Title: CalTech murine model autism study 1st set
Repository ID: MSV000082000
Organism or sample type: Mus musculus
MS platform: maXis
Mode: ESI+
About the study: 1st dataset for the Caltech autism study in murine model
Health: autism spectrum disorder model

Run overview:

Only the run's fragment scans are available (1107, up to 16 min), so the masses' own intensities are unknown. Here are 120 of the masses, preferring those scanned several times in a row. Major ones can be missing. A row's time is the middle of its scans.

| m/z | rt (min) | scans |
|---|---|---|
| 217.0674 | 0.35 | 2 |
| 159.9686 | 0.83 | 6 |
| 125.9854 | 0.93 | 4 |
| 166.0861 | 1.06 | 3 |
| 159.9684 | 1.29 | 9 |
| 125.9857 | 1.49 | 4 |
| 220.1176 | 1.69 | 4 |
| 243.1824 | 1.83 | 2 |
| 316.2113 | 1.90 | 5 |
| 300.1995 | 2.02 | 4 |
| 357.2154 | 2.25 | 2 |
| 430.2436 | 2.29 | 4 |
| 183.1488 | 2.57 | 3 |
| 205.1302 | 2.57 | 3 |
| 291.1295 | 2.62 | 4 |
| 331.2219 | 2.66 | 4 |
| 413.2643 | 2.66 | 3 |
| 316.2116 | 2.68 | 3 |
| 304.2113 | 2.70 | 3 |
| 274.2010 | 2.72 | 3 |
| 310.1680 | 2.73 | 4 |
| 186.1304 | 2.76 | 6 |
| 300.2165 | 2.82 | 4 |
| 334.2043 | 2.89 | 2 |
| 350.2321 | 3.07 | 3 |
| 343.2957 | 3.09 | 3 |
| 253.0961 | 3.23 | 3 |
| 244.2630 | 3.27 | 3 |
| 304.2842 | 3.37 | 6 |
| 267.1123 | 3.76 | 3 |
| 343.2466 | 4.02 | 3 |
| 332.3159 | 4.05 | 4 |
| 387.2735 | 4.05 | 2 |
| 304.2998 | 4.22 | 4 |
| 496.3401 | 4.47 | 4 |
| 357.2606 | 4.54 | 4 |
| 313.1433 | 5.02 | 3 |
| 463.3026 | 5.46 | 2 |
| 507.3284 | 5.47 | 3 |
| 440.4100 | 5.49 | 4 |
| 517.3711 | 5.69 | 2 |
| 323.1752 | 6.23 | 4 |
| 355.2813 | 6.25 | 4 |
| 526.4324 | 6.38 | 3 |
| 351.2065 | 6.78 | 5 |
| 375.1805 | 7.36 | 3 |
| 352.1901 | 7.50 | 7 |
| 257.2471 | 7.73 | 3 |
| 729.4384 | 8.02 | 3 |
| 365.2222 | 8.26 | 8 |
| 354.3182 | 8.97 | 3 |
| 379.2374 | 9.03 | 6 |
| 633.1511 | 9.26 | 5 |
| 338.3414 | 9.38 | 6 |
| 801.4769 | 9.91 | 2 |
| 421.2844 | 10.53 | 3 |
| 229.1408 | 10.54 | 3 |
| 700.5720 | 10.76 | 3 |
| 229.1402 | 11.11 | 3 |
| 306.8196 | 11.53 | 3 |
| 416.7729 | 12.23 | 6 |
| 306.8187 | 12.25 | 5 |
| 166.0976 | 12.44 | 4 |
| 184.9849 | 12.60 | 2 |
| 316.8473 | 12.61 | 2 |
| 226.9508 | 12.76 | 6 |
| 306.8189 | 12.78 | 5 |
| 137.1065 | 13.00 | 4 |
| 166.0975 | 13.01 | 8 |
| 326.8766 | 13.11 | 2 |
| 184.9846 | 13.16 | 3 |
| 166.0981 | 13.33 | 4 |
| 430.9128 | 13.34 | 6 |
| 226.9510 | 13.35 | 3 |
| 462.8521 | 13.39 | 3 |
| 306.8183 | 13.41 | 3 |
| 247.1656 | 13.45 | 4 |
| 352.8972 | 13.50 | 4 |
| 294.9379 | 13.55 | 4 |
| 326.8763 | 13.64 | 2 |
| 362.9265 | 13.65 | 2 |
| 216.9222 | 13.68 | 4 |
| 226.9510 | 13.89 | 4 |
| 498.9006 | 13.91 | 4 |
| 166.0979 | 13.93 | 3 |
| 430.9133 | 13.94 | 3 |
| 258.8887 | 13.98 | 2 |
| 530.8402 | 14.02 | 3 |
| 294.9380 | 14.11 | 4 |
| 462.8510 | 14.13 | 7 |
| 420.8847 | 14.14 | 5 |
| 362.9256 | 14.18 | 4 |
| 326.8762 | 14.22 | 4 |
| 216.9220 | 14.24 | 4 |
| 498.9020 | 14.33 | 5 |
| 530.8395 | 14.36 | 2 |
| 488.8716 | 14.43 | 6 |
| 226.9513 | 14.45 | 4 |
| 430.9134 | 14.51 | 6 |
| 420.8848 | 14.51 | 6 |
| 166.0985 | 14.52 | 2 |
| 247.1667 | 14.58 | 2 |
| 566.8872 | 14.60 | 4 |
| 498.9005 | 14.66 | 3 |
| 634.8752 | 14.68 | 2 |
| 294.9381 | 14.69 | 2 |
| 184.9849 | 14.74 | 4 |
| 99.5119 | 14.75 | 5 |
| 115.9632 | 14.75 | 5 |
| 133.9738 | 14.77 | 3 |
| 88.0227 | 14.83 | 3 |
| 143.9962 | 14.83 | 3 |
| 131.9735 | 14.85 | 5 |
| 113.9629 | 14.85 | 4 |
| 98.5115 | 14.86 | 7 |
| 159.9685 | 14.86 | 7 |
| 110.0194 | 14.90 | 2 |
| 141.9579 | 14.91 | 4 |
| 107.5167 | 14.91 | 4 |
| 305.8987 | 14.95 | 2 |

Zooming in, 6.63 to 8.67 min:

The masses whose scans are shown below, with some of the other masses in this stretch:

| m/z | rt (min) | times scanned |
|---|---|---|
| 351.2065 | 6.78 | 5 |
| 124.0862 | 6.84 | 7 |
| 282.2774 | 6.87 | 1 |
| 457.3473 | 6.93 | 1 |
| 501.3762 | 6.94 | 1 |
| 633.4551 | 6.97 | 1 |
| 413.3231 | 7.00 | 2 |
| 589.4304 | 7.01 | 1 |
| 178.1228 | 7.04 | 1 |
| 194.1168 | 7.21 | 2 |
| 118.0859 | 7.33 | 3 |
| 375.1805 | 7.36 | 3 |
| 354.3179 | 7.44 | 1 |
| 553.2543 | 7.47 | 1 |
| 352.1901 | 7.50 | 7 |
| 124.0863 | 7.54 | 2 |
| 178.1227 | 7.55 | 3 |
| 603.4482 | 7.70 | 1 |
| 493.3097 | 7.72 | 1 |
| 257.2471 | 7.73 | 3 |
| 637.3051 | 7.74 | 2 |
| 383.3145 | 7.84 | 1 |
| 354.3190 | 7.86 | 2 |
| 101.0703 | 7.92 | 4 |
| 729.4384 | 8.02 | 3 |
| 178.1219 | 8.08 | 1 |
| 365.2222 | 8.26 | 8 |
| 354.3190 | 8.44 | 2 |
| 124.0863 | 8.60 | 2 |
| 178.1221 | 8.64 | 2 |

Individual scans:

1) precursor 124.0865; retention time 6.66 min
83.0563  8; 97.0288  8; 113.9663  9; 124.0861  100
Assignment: Best ion formula, uncertain: C6H10N3+.

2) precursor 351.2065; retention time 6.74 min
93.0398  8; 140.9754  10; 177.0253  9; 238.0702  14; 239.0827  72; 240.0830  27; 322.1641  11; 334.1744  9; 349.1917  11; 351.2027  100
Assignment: Ion C22H27N2O2+, likely [M+H]+ of C22H26N2O2; structure open.

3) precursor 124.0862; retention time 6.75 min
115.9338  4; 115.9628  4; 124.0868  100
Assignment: Best ion formula, uncertain: C6H10N3+. A better scan would help confirm this.

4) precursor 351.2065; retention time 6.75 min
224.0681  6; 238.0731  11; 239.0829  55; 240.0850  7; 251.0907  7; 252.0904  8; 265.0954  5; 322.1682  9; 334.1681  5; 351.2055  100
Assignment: Best ion formula, uncertain: C22H27N2O2+. A better scan would help confirm this.

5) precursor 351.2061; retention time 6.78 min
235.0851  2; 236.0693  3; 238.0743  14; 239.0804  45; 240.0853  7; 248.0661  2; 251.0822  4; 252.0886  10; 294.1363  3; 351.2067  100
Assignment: [M+H]+ of C22H26N2O2; probably 1,4-Bis(butylamino)anthracene-9,10-dione, CCCCNc1ccc(NCCCC)c2c1C(=O)c1ccccc1C2=O or a near isomer. Likely class: Anthracenes.
Candidates for C22H26N2O2 [M+H]+, with the chance of each:
1,4-Bis(butylamino)anthracene-9,10-dione, CCCCNc1ccc(NCCCC)c2c1C(=O)c1ccccc1C2=O: 9%
1-amino-4-(octylamino)anthracene-9,10-dione, CCCCCCCCNc1ccc(N)c2c1C(=O)c1ccccc1C2=O: 9%
none of these: 82%
Fragment ions:
m/z 235.0851 C15H11N2O+
m/z 236.0693 C15H10NO2+
m/z 238.0743 C14H10N2O2+•
m/z 239.0804 C14H11N2O2+
m/z 251.0822 C15H11N2O2+
m/z 252.0886 C15H12N2O2+•
m/z 351.2067 C22H27N2O2+ precursor

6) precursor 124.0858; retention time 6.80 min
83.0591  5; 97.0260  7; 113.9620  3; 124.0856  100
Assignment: Best ion formula, uncertain: C6H10N3+. A better scan would help confirm this.

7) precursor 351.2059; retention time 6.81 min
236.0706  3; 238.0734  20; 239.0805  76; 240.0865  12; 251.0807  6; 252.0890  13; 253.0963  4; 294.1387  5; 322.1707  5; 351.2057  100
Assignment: [M+H]+ of C22H26N2O2; probably 1,4-Bis(butylamino)anthracene-9,10-dione, CCCCNc1ccc(NCCCC)c2c1C(=O)c1ccccc1C2=O or a near isomer. Likely class: Anthracenes.
Candidates for C22H26N2O2 [M+H]+, with the chance of each:
1,4-Bis(butylamino)anthracene-9,10-dione, CCCCNc1ccc(NCCCC)c2c1C(=O)c1ccccc1C2=O: 9%
1-amino-4-(octylamino)anthracene-9,10-dione, CCCCCCCCNc1ccc(N)c2c1C(=O)c1ccccc1C2=O: 9%
none of these: 82%
Fragment ions:
m/z 236.0706 C15H10NO2+
m/z 238.0734 C14H10N2O2+•
m/z 239.0805 C14H11N2O2+
m/z 251.0807 C15H11N2O2+
m/z 252.0890 C15H12N2O2+•
m/z 253.0963 C15H13N2O2+ (C7H14 lost)
m/z 351.2057 C22H27N2O2+ precursor

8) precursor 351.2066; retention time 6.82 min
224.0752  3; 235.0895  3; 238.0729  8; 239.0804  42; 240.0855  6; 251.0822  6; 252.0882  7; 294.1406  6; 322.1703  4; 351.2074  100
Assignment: [M+H]+ of C22H26N2O2; probably 1,4-Bis(butylamino)anthracene-9,10-dione, CCCCNc1ccc(NCCCC)c2c1C(=O)c1ccccc1C2=O or a near isomer. Likely class: Anthracenes.
Candidates for C22H26N2O2 [M+H]+, with the chance of each:
1,4-Bis(butylamino)anthracene-9,10-dione, CCCCNc1ccc(NCCCC)c2c1C(=O)c1ccccc1C2=O: 9%
1-amino-4-(octylamino)anthracene-9,10-dione, CCCCCCCCNc1ccc(N)c2c1C(=O)c1ccccc1C2=O: 9%
none of these: 82%
Fragment ions:
m/z 238.0729 C14H10N2O2+•
m/z 239.0804 C14H11N2O2+
m/z 251.0822 C15H11N2O2+
m/z 252.0882 C15H12N2O2+•
m/z 351.2074 C22H27N2O2+ precursor

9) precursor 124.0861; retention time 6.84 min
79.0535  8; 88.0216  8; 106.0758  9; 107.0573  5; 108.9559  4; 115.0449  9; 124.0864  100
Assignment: The ion is C6H10N3+. A better scan would help confirm this.

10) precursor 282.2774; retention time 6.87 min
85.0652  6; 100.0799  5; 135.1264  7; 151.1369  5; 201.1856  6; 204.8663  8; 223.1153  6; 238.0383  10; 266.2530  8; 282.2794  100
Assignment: The ion is C18H36NO+. A better scan would help confirm this.

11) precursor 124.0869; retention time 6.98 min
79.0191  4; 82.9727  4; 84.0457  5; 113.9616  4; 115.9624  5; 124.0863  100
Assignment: Best ion formula, uncertain: C6H10N3+.

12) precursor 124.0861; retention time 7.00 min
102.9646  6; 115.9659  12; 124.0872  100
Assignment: The ion is C6H10N3+. A better scan would help confirm this.

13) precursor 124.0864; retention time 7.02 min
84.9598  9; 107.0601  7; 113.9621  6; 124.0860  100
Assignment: Ion C6H10N3+, likely [M+H]+ of C6H9N3; structure open.

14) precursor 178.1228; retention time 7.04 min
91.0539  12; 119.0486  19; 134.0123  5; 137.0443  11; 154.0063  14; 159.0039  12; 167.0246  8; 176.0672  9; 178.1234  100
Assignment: The ion is C11H16NO+.

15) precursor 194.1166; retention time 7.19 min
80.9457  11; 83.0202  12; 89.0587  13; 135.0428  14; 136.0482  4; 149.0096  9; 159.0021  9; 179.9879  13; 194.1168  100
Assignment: Best ion formula, uncertain: C11H16NO2+.

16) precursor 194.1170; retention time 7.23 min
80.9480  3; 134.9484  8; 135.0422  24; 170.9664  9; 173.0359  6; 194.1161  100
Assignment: The ion is C11H16NO2+. A better scan would help confirm this.

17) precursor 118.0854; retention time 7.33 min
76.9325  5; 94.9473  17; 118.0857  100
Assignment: Best ion formula, uncertain: C5H12NO2+.

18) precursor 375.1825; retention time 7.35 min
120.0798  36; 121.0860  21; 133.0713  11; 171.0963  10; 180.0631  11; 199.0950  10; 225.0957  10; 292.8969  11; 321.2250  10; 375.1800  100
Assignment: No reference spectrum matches. No confident formula.

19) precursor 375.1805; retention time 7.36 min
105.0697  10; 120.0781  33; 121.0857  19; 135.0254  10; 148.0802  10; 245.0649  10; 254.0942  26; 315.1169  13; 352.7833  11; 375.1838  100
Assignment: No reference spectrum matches. No confident formula.

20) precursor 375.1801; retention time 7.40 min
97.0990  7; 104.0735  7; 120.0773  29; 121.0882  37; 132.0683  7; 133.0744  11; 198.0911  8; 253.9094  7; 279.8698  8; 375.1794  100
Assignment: Best ion formula, uncertain: C22H23N4O2+.
Candidates for C22H22N4O2 [M+H]+, with the chance of each:
Cc1ccc(N=Nc2cc(N=Nc3ccc(C)c(C)c3)c(O)cc2O)c(C)c1: 20%
4,6-bis[(2,4-dimethylphenyl)diazenyl]benzene-1,3-diol, Cc1ccc(N=Nc2cc(N=Nc3ccc(C)cc3C)c(O)cc2O)c(C)c1: 12%
none of these: 68%
Fragment ions:
m/z 120.0773 C3H10N3O2+
m/z 121.0882 C8H11N+•
m/z 132.0683 C8H8N2+•
m/z 133.0744 C8H9N2+
m/z 198.0911 C13H12NO+
m/z 375.1794 C22H23N4O2+ precursor

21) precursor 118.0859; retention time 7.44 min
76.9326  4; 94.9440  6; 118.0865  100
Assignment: Best ion formula, uncertain: C5H12NO2+.

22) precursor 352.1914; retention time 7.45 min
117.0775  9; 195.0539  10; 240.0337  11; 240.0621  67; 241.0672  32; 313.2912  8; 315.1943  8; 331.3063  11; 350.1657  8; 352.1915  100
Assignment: Best ion formula, uncertain: C22H26NO3+. Some main peaks are unassigned, so the spectrum may be mixed.

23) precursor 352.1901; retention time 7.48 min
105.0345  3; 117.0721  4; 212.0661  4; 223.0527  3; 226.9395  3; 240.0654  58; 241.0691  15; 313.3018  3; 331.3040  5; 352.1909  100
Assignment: The ion is C22H26NO3+.
Fragment ions:
m/z 240.0654 C14H10NO3+
m/z 352.1909 C22H26NO3+ precursor

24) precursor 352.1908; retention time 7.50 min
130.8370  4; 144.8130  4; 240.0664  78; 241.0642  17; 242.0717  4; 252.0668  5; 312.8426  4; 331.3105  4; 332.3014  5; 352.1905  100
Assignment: The ion is C22H26NO3+. A better scan would help confirm this.
Fragment ions:
m/z 240.0664 C14H10NO3+
m/z 352.1905 C22H26NO3+ precursor

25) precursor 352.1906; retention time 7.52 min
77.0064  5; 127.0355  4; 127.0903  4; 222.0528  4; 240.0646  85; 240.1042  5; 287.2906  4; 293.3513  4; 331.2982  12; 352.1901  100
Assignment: The ion is C22H26NO3+.
Fragment ions:
m/z 222.0528 C14H8NO2+
m/z 240.0646 C14H10NO3+
m/z 352.1901 C22H26NO3+ precursor

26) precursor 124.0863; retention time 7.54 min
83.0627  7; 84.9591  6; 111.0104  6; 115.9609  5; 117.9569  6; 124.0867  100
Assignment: Best ion formula, uncertain: C6H10N3+.

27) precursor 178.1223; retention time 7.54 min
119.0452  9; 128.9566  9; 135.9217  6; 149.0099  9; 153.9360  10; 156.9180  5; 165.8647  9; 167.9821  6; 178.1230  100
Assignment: Best ion formula, uncertain: C11H16NO+.

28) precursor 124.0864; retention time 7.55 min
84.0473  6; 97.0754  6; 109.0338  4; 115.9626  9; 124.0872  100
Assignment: Best ion formula, uncertain: C6H10N3+.

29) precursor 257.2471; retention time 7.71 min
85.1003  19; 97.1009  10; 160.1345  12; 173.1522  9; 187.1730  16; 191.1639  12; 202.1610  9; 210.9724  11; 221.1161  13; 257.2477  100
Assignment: Ion C16H33O2+, likely [M+H]+ of C16H32O2; structure open.

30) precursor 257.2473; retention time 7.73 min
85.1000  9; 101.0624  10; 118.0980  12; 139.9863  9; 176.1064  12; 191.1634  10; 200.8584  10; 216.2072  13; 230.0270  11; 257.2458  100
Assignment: Ion C16H33O2+, likely [M+H]+ of C16H32O2; structure open.

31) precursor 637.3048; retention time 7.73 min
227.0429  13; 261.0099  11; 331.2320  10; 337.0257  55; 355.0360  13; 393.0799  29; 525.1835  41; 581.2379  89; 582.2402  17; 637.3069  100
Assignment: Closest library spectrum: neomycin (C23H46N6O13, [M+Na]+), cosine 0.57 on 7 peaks; too weak to name it. No confident formula. Precursor loses C4H8 to 581.2379.

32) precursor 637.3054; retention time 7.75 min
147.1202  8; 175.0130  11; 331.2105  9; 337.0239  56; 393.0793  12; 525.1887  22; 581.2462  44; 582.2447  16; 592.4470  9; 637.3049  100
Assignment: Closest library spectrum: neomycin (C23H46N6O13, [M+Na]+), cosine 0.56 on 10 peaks; too weak to name it. No confident formula.

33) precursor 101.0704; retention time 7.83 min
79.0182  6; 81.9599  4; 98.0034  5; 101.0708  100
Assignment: Best ion formula, uncertain: C4H9N2O+.

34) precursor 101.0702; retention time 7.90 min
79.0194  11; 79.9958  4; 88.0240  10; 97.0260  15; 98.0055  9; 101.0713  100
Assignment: Best ion formula, uncertain: C4H9N2O+. A better scan would help confirm this.

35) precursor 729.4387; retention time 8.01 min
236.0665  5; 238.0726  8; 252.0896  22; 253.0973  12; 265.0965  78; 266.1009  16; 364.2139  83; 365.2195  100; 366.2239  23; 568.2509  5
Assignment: The ion is C46H57N4O4+. Likely class: Anthracenes.
Fragment ions:
m/z 236.0665 C10H10N3O4+
m/z 252.0896 C15H12N2O2+•
m/z 253.0973 C15H13N2O2+
m/z 265.0965 C16H13N2O2+
m/z 364.2139 C23H28N2O2+•

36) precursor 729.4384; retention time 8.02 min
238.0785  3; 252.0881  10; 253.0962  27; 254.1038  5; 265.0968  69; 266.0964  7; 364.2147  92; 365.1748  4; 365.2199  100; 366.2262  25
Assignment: The ion is C46H57N4O4+. Likely class: Anthracenes.
Fragment ions:
m/z 253.0962 C15H13N2O2+
m/z 265.0968 C16H13N2O2+
m/z 266.0964 C20H12N+
m/z 365.2199 C23H29N2O2+

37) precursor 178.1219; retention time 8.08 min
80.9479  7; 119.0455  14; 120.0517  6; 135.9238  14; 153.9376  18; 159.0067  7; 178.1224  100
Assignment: The ion is C11H16NO+. A better scan would help confirm this.

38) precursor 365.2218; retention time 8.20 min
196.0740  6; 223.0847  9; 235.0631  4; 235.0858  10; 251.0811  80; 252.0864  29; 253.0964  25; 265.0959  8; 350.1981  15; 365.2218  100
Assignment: Tentatively 1-(methylamino)-4-(octylamino)anthracene-9,10-dione, CCCCCCCCNc1ccc(NC)c2c1C(=O)c1ccccc1C2=O or a related isomer (C23H28N2O2, [M+H]+). Likely class: Anthracenes.
Candidates for C23H28N2O2 [M+H]+, with the chance of each:
1-(methylamino)-4-(octylamino)anthracene-9,10-dione, CCCCCCCCNc1ccc(NC)c2c1C(=O)c1ccccc1C2=O: 19%
1-(2-ethylhexylamino)-4-(methylamino)anthracene-9,10-dione, CCCCC(CC)CNc1ccc(NC)c2c1C(=O)c1ccccc1C2=O: 19%
none of these: 62%
Fragment ions:
m/z 196.0740 C13H10NO+
m/z 223.0847 C14H11N2O+
m/z 235.0858 C15H11N2O+
m/z 251.0811 C15H11N2O2+
m/z 253.0964 C15H13N2O2+
m/z 265.0959 C16H13N2O2+
m/z 350.1981 C22H26N2O2+•
m/z 365.2218 C23H29N2O2+ precursor

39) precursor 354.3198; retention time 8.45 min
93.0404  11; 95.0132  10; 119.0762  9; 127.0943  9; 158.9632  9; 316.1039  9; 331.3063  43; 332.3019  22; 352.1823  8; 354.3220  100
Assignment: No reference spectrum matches. No confident formula.

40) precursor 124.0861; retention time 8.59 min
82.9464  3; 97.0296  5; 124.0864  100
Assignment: Best ion formula, uncertain: C6H10N3+. A better scan would help confirm this.

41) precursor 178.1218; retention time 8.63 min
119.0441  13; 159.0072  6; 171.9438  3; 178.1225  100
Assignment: Best ion formula, uncertain: C11H16NO+.

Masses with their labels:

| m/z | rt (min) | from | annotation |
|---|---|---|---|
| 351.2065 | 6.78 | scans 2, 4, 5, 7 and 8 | likely 1,4-Bis(butylamino)anthracene-9,10-dione or an isomer, C22H26N2O2 [M+H]+, usually a lab contaminant |
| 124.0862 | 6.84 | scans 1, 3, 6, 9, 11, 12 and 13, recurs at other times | probably C6H9N3 [M+H]+ (perhaps background, or a peak's tail) |
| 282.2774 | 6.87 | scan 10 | probably C18H36NO+ |
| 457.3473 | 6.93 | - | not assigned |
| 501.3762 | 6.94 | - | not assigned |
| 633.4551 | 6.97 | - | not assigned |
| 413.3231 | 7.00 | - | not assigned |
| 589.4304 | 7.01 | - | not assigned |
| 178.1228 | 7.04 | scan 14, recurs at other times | probably C11H16NO+ (perhaps background, or a peak's tail) |
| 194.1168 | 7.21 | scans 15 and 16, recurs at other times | tentatively C11H16NO2+ (perhaps background, or a peak's tail) |
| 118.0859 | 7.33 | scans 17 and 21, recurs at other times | tentatively C5H12NO2+ (perhaps background, or a peak's tail) |
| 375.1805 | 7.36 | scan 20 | tentatively C22H23N4O2+ |
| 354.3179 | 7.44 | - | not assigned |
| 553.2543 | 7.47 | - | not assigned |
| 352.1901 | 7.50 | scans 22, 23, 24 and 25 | tentatively C22H26NO3+ (the spectrum may be mixed) |
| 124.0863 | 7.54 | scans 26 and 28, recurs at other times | tentatively C6H10N3+ (perhaps background, or a peak's tail) |
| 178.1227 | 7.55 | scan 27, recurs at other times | tentatively C11H16NO+ (perhaps background, or a peak's tail) |
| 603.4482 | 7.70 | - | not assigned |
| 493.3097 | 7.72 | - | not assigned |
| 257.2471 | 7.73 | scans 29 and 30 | probably C16H32O2 [M+H]+ |
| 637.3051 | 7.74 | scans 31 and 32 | not assigned |
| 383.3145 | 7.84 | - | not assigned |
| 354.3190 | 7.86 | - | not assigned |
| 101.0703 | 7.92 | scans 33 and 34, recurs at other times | tentatively C4H9N2O+ (perhaps background, or a peak's tail) |
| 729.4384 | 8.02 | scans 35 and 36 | C46H57N4O4+ |
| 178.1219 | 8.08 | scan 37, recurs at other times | probably C11H16NO+ (perhaps background, or a peak's tail) |
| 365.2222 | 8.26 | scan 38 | tentatively 1-(methylamino)-4-(octylamino)anthracene-9,10-dione or an isomer, C23H28N2O2 [M+H]+, usually a lab contaminant |
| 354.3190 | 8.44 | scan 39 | not assigned |
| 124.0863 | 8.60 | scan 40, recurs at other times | tentatively C6H10N3+ (perhaps background, or a peak's tail) |
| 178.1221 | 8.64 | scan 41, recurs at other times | tentatively C11H16NO+ (perhaps background, or a peak's tail) |